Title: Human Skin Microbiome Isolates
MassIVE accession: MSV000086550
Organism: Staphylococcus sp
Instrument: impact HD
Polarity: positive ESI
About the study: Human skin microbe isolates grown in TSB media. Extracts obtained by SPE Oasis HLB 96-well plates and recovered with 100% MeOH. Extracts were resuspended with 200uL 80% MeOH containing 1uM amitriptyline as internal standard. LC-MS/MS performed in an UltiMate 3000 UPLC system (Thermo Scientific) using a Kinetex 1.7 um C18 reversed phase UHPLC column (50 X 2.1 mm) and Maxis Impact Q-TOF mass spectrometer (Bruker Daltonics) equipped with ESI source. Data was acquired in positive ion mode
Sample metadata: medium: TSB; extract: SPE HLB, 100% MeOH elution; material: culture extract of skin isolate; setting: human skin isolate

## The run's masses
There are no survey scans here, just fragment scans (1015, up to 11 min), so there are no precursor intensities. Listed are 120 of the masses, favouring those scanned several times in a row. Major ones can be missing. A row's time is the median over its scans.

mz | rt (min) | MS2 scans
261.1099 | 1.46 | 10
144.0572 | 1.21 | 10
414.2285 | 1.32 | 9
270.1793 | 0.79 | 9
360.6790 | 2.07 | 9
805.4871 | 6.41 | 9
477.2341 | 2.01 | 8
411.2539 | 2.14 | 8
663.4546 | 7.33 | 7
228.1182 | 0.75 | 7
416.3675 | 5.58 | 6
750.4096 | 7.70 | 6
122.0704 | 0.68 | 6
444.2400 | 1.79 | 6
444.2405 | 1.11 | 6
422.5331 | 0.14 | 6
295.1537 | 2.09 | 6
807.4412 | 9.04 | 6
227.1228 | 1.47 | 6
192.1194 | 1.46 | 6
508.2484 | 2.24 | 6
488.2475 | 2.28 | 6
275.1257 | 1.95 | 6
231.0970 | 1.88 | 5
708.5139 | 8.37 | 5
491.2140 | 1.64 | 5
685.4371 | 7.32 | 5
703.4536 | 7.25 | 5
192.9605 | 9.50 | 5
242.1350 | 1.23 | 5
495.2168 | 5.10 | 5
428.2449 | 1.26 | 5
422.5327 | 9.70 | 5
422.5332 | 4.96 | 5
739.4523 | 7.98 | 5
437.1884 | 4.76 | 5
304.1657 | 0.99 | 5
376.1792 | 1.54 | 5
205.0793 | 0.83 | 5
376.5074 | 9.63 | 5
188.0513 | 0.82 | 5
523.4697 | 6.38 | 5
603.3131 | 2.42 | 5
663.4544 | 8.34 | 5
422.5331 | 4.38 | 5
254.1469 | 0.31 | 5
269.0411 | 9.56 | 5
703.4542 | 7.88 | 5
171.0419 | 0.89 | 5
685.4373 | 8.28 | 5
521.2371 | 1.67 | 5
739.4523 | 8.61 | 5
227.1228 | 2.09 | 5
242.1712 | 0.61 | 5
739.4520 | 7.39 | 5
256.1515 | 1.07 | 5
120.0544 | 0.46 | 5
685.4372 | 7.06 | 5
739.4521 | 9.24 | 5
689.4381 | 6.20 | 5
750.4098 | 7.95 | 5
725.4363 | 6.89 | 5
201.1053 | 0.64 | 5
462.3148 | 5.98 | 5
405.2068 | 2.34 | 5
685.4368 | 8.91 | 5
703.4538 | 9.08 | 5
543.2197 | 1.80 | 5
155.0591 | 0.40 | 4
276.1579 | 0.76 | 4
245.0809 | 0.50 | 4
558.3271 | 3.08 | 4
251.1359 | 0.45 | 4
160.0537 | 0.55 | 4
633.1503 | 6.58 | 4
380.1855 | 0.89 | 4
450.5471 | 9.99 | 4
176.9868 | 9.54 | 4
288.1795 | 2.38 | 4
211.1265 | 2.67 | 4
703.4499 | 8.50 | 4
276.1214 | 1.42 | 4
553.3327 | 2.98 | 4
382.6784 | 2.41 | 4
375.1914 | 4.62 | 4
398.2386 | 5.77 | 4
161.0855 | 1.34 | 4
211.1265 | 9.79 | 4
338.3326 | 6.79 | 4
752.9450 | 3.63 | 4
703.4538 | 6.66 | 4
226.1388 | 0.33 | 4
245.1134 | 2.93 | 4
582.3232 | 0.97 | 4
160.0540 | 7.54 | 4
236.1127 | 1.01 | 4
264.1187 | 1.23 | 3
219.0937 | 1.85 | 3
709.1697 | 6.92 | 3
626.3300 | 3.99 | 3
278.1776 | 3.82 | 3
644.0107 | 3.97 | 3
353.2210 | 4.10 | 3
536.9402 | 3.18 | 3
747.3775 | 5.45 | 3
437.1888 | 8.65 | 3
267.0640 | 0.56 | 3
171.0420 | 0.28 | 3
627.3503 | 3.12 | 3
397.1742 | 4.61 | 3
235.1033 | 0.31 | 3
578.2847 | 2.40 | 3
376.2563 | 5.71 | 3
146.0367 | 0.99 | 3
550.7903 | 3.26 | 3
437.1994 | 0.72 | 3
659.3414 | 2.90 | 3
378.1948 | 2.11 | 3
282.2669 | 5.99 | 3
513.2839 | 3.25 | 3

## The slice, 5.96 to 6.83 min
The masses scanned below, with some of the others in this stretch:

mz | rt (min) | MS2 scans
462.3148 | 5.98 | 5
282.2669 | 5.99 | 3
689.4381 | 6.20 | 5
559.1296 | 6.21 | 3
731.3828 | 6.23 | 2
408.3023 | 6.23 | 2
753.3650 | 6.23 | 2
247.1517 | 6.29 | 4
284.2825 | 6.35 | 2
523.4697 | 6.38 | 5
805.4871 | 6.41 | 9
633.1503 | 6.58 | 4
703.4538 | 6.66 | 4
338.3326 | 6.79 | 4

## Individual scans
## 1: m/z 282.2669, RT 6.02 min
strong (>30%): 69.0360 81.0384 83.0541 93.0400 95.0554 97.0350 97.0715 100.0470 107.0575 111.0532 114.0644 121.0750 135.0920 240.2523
No formula scored well. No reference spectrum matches.

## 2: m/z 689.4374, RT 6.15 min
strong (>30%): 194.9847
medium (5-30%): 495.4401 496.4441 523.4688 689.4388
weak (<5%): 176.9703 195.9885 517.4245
Tentative composition C34H67NaO10P+.
Peak assignments:
  523.4688 C31H64NaO4+
  689.4388 C34H67NaO10P+ (precursor)

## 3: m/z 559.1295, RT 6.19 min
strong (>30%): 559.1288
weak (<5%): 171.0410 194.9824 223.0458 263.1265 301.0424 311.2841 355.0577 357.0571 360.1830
Tentative composition C26H25ClN6NaO3S+. A better scan would help confirm this. (p = 0.69).
Candidates for C26H25ClN6O3S [M+Na]+, with the chance of each:
  N#CCCN(C1CCCC1)S(=O)(=O)c1ccc(Nc2ncc3c(n2)-c2ccc(Cl)cc2NC(=O)C3)cc1 0.08
  [C-]#[N+]CCN(C1CCCC1)S(=O)(=O)c1ccc(Nc2ncc3c(n2)-c2ccc(Cl)cc2NC(=O)C3)cc1 0.03
  not listed 0.89

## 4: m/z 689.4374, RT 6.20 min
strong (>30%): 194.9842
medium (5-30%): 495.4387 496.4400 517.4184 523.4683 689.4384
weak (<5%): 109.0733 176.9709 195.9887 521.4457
Tentative composition C34H67NaO10P+.
Peak assignments:
  495.4387 C29H60NaO4+
  523.4683 C31H64NaO4+
  689.4384 C34H67NaO10P+ (precursor)

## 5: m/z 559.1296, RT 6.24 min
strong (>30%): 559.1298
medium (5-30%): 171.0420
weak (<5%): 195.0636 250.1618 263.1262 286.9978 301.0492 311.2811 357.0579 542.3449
Tentative composition C26H25ClN6NaO3S+. A better scan would help confirm this. (p = 0.69).
Candidates for C26H25ClN6O3S [M+Na]+, with the chance of each:
  N#CCCN(C1CCCC1)S(=O)(=O)c1ccc(Nc2ncc3c(n2)-c2ccc(Cl)cc2NC(=O)C3)cc1 0.08
  [C-]#[N+]CCN(C1CCCC1)S(=O)(=O)c1ccc(Nc2ncc3c(n2)-c2ccc(Cl)cc2NC(=O)C3)cc1 0.03
  not listed 0.89

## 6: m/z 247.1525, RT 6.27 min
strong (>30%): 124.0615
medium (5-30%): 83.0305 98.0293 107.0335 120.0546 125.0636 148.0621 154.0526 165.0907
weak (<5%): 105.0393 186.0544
Small ions: 107.0335 C3H7O4+. No formula scored well. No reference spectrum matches.

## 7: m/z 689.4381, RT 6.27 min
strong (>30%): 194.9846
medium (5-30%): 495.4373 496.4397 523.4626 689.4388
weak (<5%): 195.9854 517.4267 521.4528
Tentative composition C34H67NaO10P+.
Peak assignments:
  495.4373 C29H60NaO4+
  517.4267 C33H57O4+
  521.4528 C31H62NaO4+
  689.4388 C34H67NaO10P+ (precursor)

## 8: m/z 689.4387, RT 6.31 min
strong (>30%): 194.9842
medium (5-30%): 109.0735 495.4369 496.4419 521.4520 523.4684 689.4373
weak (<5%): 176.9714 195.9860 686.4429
Tentative composition C34H67NaO10P+. (p = 0.64).
Peak assignments:
  495.4369 C29H60NaO4+
  523.4684 C31H64NaO4+
  689.4373 C34H67NaO10P+ (precursor)

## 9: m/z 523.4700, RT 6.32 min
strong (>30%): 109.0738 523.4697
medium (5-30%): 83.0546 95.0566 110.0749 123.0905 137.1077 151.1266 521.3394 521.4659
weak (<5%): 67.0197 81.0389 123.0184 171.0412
Small ions: 137.1077 C8H13N2+, 123.0184 C5H3N2O2+. No formula scored well. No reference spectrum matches.

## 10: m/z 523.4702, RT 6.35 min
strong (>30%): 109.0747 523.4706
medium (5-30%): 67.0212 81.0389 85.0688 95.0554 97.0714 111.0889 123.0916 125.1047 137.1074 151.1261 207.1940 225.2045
Small ions: 137.1074 C8H13N2+, 123.0916 C7H11N2+. No formula scored well. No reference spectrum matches.

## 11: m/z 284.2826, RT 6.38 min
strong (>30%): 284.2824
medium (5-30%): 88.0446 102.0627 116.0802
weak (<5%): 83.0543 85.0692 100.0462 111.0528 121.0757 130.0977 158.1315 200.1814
No formula scored well. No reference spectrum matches.

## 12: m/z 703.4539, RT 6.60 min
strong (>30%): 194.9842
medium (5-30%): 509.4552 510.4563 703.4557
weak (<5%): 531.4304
Tentative composition C35H69NaO10P+.

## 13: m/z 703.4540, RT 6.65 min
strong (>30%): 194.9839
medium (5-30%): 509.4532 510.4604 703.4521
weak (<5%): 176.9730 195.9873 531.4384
Tentative composition C35H69NaO10P+.
Peak assignments:
  509.4532 C30H62NaO4+
  703.4521 C35H69NaO10P+ (precursor)

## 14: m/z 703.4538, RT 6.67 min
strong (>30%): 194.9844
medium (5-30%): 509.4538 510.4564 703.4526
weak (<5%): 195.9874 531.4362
Tentative composition C35H69NaO10P+.
Peak assignments:
  509.4538 C30H62NaO4+
  703.4526 C35H69NaO10P+ (precursor)

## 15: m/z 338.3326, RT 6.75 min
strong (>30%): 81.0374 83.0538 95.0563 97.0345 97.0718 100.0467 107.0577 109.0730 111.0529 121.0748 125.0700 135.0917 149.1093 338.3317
Small ions: 135.0917 C8H11N2+. No formula scored well. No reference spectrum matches.

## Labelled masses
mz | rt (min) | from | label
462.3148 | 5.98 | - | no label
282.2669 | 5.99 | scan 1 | no label
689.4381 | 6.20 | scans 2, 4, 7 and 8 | tentatively C34H67NaO10P+
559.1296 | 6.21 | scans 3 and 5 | tentatively C26H25ClN6NaO3S+
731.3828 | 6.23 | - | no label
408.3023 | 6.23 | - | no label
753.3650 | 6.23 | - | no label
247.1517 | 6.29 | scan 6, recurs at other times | no label (perhaps background, or a peak's tail)
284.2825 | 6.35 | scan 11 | no label
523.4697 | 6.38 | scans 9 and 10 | no label
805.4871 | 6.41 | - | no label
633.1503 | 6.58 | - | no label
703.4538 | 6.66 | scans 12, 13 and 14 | tentatively C35H69NaO10P+
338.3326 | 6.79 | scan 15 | no label